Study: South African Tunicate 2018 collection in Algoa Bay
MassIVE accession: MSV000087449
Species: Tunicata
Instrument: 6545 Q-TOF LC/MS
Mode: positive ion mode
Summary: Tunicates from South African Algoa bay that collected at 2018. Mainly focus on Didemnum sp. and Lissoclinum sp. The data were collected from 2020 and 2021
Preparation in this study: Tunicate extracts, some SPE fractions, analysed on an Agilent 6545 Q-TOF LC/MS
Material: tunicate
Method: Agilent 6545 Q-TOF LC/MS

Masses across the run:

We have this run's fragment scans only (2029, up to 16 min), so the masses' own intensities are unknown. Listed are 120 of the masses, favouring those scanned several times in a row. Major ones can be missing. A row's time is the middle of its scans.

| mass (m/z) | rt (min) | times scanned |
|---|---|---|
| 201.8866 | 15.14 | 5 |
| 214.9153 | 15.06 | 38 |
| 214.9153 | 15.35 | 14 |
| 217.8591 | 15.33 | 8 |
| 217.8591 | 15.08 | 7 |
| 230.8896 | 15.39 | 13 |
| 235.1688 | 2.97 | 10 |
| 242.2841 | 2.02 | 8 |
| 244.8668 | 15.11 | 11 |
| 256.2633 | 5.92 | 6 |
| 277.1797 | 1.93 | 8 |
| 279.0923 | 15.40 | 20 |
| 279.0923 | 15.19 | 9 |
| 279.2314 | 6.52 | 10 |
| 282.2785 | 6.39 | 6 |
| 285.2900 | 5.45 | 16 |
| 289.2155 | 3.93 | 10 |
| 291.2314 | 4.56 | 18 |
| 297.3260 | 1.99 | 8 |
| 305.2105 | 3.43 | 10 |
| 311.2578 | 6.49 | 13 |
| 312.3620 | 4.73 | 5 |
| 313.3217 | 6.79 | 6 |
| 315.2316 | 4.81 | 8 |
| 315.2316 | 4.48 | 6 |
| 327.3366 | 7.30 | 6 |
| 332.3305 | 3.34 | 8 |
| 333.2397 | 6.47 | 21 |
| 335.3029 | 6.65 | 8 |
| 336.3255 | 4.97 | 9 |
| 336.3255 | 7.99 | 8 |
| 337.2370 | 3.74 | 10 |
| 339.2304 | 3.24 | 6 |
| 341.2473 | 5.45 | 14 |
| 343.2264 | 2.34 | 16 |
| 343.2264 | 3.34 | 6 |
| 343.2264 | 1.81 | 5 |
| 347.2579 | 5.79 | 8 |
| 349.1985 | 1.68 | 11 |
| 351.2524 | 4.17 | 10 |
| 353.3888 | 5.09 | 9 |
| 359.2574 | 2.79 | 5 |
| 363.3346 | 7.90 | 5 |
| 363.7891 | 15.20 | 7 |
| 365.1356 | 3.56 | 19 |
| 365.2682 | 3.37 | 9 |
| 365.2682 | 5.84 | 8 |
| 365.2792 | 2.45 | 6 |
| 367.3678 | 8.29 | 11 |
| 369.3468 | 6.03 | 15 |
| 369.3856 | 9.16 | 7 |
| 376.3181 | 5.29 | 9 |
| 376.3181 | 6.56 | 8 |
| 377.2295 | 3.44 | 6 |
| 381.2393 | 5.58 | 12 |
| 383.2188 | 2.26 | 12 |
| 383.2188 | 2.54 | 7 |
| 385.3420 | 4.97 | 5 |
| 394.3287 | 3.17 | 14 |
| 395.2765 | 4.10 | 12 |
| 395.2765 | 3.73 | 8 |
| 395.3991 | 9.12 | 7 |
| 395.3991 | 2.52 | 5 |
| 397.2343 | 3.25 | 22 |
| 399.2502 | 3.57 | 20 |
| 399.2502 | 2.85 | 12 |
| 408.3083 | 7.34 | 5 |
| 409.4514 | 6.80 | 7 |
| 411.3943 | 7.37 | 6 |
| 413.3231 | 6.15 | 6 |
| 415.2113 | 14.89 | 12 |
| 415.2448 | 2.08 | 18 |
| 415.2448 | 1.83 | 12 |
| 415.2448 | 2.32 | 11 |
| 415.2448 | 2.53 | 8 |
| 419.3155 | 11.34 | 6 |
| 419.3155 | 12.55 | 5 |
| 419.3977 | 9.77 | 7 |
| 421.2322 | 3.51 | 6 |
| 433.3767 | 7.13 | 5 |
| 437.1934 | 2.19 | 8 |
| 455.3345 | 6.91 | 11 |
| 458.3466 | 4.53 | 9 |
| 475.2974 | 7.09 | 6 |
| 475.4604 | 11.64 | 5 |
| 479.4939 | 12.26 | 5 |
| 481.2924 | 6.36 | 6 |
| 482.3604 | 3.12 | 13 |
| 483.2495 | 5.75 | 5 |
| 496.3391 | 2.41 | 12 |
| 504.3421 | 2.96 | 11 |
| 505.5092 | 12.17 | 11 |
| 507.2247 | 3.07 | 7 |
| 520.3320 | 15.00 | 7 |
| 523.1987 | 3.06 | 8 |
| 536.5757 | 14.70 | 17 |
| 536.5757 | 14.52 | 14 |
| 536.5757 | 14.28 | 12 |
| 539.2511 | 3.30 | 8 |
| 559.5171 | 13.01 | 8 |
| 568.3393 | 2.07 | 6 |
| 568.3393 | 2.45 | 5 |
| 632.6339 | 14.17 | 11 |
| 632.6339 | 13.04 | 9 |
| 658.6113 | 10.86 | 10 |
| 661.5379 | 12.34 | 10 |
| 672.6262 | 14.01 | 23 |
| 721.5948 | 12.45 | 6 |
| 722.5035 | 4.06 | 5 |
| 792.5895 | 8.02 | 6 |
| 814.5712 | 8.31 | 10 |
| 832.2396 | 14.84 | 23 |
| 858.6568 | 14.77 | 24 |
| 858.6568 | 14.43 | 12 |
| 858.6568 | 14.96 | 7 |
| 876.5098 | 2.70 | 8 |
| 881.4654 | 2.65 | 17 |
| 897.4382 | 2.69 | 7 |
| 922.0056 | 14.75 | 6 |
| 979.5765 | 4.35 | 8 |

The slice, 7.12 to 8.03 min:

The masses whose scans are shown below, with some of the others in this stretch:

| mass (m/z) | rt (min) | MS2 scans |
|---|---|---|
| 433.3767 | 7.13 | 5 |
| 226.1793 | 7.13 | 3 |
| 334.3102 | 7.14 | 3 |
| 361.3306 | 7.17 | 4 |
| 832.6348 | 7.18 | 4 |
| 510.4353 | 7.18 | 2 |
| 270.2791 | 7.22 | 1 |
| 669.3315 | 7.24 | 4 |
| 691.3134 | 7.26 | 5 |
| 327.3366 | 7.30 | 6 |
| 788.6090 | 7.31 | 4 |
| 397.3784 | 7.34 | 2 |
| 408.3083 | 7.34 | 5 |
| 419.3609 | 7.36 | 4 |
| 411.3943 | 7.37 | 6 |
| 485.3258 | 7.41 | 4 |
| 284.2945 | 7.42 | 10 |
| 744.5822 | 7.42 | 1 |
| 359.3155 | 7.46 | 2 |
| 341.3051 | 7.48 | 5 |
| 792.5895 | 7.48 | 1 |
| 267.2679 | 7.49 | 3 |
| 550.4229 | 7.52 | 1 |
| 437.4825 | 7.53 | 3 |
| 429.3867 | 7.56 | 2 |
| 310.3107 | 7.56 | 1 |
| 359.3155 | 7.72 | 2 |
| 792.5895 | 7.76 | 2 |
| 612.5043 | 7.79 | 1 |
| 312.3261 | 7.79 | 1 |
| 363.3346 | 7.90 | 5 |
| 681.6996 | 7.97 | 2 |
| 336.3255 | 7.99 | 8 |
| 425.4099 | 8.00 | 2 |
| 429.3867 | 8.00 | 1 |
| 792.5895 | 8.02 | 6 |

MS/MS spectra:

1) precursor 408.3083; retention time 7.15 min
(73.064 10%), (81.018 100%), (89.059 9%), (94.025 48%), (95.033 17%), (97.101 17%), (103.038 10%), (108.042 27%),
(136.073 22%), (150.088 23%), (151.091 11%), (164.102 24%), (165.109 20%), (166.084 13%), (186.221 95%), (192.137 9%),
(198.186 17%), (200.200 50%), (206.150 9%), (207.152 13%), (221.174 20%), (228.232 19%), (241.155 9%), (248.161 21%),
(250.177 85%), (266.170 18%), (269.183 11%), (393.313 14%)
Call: Small ions: 103.038 C4H7O3+, 97.101 C7H13+, 89.059 C4H9O2+.

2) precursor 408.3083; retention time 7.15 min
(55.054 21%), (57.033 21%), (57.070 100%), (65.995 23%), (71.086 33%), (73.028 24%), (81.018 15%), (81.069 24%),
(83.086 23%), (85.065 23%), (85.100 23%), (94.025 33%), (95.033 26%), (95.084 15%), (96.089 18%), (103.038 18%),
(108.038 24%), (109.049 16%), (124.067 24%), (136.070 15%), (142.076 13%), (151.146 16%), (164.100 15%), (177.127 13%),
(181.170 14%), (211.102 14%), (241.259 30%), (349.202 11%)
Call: Small ions: 109.049 C3H9O4+, 103.038 C4H7O3+, 95.084 C7H11+, 85.065 C5H9O+, 83.086 C6H11+, 73.028 C3H5O2+, 71.086 C5H11+, 57.070 C4H9+, 57.033 C3H5O+, 55.054 C4H7+.

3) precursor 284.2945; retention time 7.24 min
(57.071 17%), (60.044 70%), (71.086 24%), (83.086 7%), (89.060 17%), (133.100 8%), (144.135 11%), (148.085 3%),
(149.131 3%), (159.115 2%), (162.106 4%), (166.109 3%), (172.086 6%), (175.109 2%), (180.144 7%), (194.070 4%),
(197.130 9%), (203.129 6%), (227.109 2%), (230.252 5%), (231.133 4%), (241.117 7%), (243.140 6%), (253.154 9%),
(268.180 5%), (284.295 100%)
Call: Ion formula C18H38NO+; adduct and structure open. Confidence 0.98.
Assigned peaks: 57.071 = C4H9+; 60.044 = C2H6NO+; 71.086 = C5H11+; 83.086 = C6H11+; 284.295 = C18H38NO+ precursor

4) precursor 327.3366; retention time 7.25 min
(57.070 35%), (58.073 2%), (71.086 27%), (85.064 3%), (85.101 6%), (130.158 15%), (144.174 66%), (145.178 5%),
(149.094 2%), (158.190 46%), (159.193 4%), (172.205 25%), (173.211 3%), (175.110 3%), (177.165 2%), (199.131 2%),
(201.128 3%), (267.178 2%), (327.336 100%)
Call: Likely formula C20H42N2O ([M+H]+, ion C20H43N2O+). Confidence 0.96.
Assigned peaks: 57.070 = C4H9+; 71.086 = C5H11+; 85.064 = C5H9O+; 85.101 = C6H13+; 130.158 = C8H20N+; 144.174 = C9H22N+; 158.190 = C10H24N+; 172.205 = C11H26N+; 327.336 = C20H43N2O+ precursor
Structure candidates for C20H42N2O [M+H]+, most likely first: 9% 1-decyl-3-nonylurea, CCCCCCCCCCNC(=O)NCCCCCCCCC; 5% 1-octyl-3-undecylurea, CCCCCCCCCCCNC(=O)NCCCCCCCC; 86% something else

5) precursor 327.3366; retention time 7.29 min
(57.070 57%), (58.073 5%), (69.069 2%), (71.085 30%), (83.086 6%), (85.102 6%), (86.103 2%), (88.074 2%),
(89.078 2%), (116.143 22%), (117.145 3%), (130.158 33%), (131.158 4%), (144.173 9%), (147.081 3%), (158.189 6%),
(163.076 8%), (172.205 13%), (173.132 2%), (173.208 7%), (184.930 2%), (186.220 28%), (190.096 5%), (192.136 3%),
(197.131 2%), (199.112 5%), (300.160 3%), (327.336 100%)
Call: Likely formula C20H42N2O ([M+H]+, ion C20H43N2O+). Confidence 0.94. Likely class: Organic carbonic acids and derivatives.
Assigned peaks: 57.070 = C4H9+; 71.085 = C5H11+; 83.086 = C6H11+; 116.143 = C7H18N+; 130.158 = C8H20N+; 144.173 = C9H22N+; 172.205 = C11H26N+; 186.220 = C12H28N+; 327.336 = C20H43N2O+ precursor
Structure candidates for C20H42N2O [M+H]+, most likely first: 50% 1-dodecyl-3-heptylurea, CCCCCCCCCCCCNC(=O)NCCCCCCC; 50% something else

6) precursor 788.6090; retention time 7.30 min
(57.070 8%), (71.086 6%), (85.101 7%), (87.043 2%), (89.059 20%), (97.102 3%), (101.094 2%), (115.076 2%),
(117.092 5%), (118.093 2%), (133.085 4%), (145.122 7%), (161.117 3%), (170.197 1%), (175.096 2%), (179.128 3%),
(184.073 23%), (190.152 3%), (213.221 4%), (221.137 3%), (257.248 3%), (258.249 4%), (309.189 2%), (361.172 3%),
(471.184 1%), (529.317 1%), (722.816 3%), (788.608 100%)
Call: Small ions: 161.117 C8H17O3+, 145.122 C8H17O2+, 133.085 C6H13O3+, 97.102 C7H13+, 89.059 C4H9O2+, 87.043 C4H7O2+, 85.101 C6H13+, 71.086 C5H11+, 57.070 C4H9+. Possible markers: 133.085 (polyethylene glycol unit), 89.059 (polyethylene glycol unit).

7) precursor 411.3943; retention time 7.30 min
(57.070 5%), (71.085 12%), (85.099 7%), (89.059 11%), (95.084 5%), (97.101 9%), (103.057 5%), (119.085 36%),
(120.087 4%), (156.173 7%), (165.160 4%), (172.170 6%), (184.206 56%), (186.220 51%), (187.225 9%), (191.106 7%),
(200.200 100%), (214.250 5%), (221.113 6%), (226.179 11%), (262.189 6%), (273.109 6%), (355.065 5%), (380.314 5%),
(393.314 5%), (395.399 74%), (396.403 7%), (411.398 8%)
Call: Ion formula probably C25H51N2O2+. Confidence 0.63.
Assigned peaks: 57.070 = C4H9+; 71.085 = C5H11+; 97.101 = C7H13+; 119.085 = C9H11+; 172.170 = C10H22NO+; 184.206 = C12H26N+; 186.220 = C12H28N+; 200.200 = C12H26NO+; 226.179 = C13H24NO2+; 411.398 = C25H51N2O2+ precursor
Structure candidates for C25H50N2O2 [M+H]+, most likely first: 20% N-[(dodecanoylamino)methyl]dodecanamide, CCCCCCCCCCCC(=O)NCNC(=O)CCCCCCCCCCC; 6% 2-pentyl-N-[(2-pentylheptanoylamino)methyl]heptanamide, CCCCCC(CCCCC)C(=O)NCNC(=O)C(CCCCC)CCCCC; 3% 16-methyl-N-(3-morpholin-4-ylpropyl)heptadecanamide, CC(C)CCCCCCCCCCCCCCC(=O)NCCCN1CCOCC1; 71% something else

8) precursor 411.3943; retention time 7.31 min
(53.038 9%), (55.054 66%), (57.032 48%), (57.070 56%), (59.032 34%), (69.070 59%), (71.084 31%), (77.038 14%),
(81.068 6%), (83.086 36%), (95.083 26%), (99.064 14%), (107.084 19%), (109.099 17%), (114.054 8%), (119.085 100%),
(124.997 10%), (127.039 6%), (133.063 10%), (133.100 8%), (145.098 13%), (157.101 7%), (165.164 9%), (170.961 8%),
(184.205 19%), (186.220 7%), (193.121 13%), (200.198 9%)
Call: Ion formula C25H51N2O2+; adduct and structure open. This scan alone may not settle the call. Confidence 0.91.
Assigned peaks: 53.038 = C4H5+; 55.054 = C4H7+; 57.032 = C3H5O+; 57.070 = C4H9+; 69.070 = C5H9+; 77.038 = C6H5+; 83.086 = C6H11+; 114.054 = C5H8NO2+; 119.085 = C9H11+; 133.063 = C9H9O+; 133.100 = C10H13+; 157.101 = C12H13+; 184.205 = C12H26N+; 186.220 = C12H28N+; 193.121 = C12H17O2+

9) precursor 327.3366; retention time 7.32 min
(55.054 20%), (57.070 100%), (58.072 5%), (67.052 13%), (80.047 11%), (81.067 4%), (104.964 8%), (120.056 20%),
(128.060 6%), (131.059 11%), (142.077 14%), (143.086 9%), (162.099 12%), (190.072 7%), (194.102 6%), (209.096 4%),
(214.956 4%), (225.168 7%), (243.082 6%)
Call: Likely formula C20H42N2O ([M+H]+, ion C20H43N2O+). This scan alone may not settle the call. Confidence 0.91.
Assigned peaks: 55.054 = C4H7+; 57.070 = C4H9+
Structure candidates for C20H42N2O [M+H]+, most likely first: 45% 1-dodecyl-3-heptylurea, CCCCCCCCCCCCNC(=O)NCCCCCCC; 55% something else

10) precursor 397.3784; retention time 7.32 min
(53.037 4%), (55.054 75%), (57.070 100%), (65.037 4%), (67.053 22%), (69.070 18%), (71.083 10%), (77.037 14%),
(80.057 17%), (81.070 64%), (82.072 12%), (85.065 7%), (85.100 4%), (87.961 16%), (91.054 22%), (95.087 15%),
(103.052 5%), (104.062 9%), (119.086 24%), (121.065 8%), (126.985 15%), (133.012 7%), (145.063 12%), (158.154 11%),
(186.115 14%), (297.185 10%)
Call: Likely formula C24H48N2O2 ([M+H]+, ion C24H49N2O2+). This scan alone may not settle the call. Confidence 0.79.
Assigned peaks: 55.054 = C4H7+; 57.070 = C4H9+; 67.053 = C5H7+; 69.070 = C5H9+; 81.070 = C6H9+; 85.065 = C5H9O+; 91.054 = C7H7+; 119.086 = C9H11+; 121.065 = C8H9O+; 158.154 = C9H20NO+

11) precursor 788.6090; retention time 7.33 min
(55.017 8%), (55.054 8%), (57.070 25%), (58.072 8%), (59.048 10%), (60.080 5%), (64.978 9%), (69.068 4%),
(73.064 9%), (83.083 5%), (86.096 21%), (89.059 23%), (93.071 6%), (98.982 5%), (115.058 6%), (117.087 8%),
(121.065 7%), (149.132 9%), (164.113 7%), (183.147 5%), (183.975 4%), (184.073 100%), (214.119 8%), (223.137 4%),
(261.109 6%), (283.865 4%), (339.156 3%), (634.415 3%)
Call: Small ions: 149.132 C11H17+, 121.065 C8H9O+, 89.059 C4H9O2+, 86.096 C5H12N+, 60.080 C3H10N+, 59.048 C3H7O+, 57.070 C4H9+, 55.054 C4H7+, 55.017 C3H3O+. Possible markers: 89.059 (polyethylene glycol unit).

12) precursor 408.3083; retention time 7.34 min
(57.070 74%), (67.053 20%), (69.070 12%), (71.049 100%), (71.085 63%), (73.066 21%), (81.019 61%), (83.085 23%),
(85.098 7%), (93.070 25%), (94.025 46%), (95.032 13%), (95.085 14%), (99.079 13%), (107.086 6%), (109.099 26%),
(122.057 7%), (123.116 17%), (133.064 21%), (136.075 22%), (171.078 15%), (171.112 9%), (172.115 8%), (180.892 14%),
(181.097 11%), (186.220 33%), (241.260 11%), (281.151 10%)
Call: Small ions: 123.116 C9H15+, 107.086 C8H11+, 95.085 C7H11+, 93.070 C7H9+, 83.085 C6H11+, 71.085 C5H11+, 69.070 C5H9+, 67.053 C5H7+, 57.070 C4H9+.

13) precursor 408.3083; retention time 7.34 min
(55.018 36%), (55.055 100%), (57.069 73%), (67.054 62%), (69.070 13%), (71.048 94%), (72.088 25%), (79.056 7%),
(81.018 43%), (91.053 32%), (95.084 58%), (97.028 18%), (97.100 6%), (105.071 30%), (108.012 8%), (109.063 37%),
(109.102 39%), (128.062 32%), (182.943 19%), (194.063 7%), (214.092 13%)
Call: Small ions: 69.070 C5H9+, 67.054 C5H7+, 57.069 C4H9+, 55.055 C4H7+, 55.018 C3H3O+.

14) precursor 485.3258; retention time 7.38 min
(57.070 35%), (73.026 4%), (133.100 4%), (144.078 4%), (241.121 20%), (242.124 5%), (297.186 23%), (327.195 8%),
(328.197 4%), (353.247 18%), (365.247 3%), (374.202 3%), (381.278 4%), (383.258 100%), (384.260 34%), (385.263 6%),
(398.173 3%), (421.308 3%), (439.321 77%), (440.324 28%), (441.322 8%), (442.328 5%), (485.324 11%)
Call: Ion formula C30H45O5+; adduct and structure open. Confidence 0.97.
Assigned peaks: 57.070 = C4H9+; 133.100 = C10H13+; 241.121 = C16H17O2+; 327.195 = C21H27O3+; 353.247 = C24H33O2+; 383.258 = C25H35O3+; 439.321 = C29H43O3+; 485.324 = C30H45O5+ precursor

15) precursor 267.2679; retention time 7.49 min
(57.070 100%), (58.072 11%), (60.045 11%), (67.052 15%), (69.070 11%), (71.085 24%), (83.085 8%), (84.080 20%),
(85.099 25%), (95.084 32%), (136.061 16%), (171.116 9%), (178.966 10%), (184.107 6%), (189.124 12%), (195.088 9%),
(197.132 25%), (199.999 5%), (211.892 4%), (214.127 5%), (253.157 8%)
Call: Small ions: 83.085 C6H11+, 71.085 C5H11+, 69.070 C5H9+, 57.070 C4H9+.

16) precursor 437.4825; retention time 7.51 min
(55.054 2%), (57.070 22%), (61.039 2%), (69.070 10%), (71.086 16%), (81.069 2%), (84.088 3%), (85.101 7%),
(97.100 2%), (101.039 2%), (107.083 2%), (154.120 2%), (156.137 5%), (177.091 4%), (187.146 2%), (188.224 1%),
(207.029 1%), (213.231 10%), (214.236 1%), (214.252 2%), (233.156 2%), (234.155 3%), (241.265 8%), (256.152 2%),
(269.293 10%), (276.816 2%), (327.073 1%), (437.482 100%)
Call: Ion formula probably C29H61N2+. Confidence 0.55.
Assigned peaks: 55.054 = C4H7+; 57.070 = C4H9+; 69.070 = C5H9+; 71.086 = C5H11+; 81.069 = C6H9+; 85.101 = C6H13+; 213.231 = C13H29N2+; 214.252 = C14H32N+; 269.293 = C17H37N2+; 437.482 = C29H61N2+ precursor

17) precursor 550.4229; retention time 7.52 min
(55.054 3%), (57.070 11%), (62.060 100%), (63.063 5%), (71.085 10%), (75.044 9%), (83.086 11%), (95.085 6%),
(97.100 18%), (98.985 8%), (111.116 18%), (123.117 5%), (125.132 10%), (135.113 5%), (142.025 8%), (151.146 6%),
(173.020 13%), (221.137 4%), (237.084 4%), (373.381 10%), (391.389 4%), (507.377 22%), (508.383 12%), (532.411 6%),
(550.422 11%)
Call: A weak lead: LPE O-24:1, C29H60NO6P, [M+H]+. Confidence 0.52.
Assigned peaks: 57.070 = C4H9+; 62.060 = C2H8NO+; 71.085 = C5H11+; 75.044 = C3H7O2+; 83.086 = C6H11+; 95.085 = C7H11+; 97.100 = C7H13+; 98.985 = H4O4P+; 111.116 = C8H15+; 123.117 = C9H15+; 125.132 = C9H17+; 173.020 = C3H10O6P+; 373.381 = C27H49+; 507.377 = C27H56O6P+; 532.411 = C29H59NO5P+; 550.422 = C29H61NO6P+ precursor

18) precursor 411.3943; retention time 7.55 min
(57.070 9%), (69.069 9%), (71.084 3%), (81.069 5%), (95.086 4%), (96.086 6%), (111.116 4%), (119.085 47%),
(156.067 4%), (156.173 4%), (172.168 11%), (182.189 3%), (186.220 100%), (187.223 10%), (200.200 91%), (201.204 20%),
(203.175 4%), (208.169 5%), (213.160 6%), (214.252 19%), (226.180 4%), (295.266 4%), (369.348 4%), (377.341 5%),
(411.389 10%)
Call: Likely formula C25H50N2O2 ([M+H]+, ion C25H51N2O2+). Confidence 0.72.
Assigned peaks: 57.070 = C4H9+; 69.069 = C5H9+; 81.069 = C6H9+; 95.086 = C7H11+; 111.116 = C8H15+; 119.085 = C9H11+; 172.168 = C10H22NO+; 186.220 = C12H28N+; 200.200 = C12H26NO+; 208.169 = C13H22NO+; 213.160 = C11H21N2O2+; 214.252 = C14H32N+; 411.389 = C25H51N2O2+ precursor

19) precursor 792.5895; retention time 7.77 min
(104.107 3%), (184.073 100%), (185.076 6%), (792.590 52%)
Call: Lipid: PC O-38:6 (C46H82NO7P, [M+H]+).
Assigned peaks: 184.073 = C5H15NO4P+; 792.590 = C46H83NO7P+ precursor

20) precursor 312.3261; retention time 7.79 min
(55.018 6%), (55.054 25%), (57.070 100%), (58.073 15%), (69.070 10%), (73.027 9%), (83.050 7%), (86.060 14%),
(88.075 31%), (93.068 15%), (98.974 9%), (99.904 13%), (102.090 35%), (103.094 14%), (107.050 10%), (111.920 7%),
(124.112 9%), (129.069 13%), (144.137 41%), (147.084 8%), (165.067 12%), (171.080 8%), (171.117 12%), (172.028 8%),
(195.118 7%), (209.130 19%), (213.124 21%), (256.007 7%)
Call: Ion formula C20H42NO+; adduct and structure open. Confidence 0.91.
Assigned peaks: 55.018 = C3H3O+; 55.054 = C4H7+; 57.070 = C4H9+; 69.070 = C5H9+; 86.060 = C4H8NO+; 88.075 = C4H10NO+; 102.090 = C5H12NO+; 124.112 = C8H14N+
Structure candidates for C20H41NO [M+H]+, most likely first: 12% Icosanamide, CCCCCCCCCCCCCCCCCCCC(N)=O; 5% 4-hexadecylmorpholine, CCCCCCCCCCCCCCCCN1CCOCC1; 83% something else

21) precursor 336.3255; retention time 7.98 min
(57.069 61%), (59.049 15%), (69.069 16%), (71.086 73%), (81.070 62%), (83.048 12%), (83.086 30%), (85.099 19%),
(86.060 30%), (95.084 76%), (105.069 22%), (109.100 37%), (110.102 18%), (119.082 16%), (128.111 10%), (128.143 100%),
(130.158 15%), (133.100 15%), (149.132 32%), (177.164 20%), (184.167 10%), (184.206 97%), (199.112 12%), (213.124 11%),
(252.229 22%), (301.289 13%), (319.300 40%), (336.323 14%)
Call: Ion formula probably C22H42NO+. Confidence 0.59.
Assigned peaks: 57.069 = C4H9+; 59.049 = C3H7O+; 69.069 = C5H9+; 71.086 = C5H11+; 81.070 = C6H9+; 83.048 = C5H7O+; 83.086 = C6H11+; 86.060 = C4H8NO+; 95.084 = C7H11+; 105.069 = C8H9+; 109.100 = C8H13+; 128.143 = C8H18N+; 130.158 = C8H20N+; 133.100 = C10H13+; 149.132 = C11H17+; 184.206 = C12H26N+; 301.289 = C22H37+; 319.300 = C22H39O+; 336.323 = C22H42NO+ precursor

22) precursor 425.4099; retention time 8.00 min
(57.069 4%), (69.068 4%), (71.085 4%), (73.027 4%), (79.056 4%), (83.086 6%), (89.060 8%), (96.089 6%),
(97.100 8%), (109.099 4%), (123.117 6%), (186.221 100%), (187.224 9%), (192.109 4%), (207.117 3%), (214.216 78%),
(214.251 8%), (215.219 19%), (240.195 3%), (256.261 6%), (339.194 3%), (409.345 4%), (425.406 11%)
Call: Tentative formulas, best first: C26H53N2O2+, score 0.71. Top candidate: [M+H]+ of C26H52N2O2. Under C26H53N2O2+: fragment formulas: 256.261 C16H34NO+, 214.251 C14H32N+, 214.216 C13H28NO+, 186.221 C12H28N+, 123.117 C9H15+, 97.100 C7H13+, 83.086 C6H11+.

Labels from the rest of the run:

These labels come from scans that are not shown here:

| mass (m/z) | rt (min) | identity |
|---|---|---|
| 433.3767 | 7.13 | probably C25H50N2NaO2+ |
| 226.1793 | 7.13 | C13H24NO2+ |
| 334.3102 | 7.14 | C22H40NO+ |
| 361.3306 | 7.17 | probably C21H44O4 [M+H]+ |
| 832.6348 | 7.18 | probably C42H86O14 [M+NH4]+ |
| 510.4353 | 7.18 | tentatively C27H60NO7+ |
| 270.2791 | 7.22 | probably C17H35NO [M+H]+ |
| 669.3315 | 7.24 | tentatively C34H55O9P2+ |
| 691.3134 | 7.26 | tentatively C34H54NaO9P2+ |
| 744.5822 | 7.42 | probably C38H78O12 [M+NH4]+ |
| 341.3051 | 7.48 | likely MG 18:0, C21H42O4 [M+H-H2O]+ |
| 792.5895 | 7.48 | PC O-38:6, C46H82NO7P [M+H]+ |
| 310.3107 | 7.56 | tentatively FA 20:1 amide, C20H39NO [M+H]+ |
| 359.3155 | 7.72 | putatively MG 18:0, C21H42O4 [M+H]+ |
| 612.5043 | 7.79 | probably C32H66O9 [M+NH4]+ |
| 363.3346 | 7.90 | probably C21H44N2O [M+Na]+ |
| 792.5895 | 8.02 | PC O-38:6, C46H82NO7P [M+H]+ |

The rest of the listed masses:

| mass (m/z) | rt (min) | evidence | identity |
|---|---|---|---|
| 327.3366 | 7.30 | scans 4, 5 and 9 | probably C20H42N2O [M+H]+ |
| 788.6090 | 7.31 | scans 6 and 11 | unassigned |
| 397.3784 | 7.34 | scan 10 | probably C24H48N2O2 [M+H]+ |
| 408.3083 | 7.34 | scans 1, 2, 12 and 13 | unassigned |
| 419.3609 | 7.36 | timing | probably [M+Na]+ of the molecule that gives 397.3784 (C24H48N2O2) |
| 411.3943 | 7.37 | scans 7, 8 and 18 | probably C25H50N2O2 [M+H]+ |
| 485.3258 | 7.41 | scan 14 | C30H45O5+ |
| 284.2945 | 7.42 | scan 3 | C18H38NO+ |
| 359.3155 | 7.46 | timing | probably [M+H]+ of the molecule that gives 341.3051 (likely MG 18:0) |
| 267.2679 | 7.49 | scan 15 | unassigned |
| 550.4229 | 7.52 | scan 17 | tentatively LPE O-24:1, C29H60NO6P [M+H]+ |
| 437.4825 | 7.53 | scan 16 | tentatively C29H61N2+ |
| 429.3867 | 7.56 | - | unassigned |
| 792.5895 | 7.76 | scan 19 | PC O-38:6, C46H82NO7P [M+H]+ |
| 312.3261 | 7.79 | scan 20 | C20H42NO+ |
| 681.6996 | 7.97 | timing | probably [2M+H]+ of the molecule that gives 363.3346 (C21H44N2O) |
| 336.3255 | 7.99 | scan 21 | tentatively C22H42NO+ |
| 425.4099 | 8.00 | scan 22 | unassigned |
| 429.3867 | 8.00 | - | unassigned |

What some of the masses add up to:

- At 7.34 min, 2 masses probably come from one molecule, C24H48N2O2: 397.3784 [M+H]+ and 419.3609 [M+Na]+.
- At 7.48 min, 2 masses probably come from one molecule, likely MG 18:0 (C21H42O4): 341.3051 [M+H-H2O]+ and 359.3155 [M+H]+.
- At 7.90 min, 2 masses probably come from one molecule, C21H44N2O: 363.3346 [M+Na]+ and 681.6996 [2M+H]+.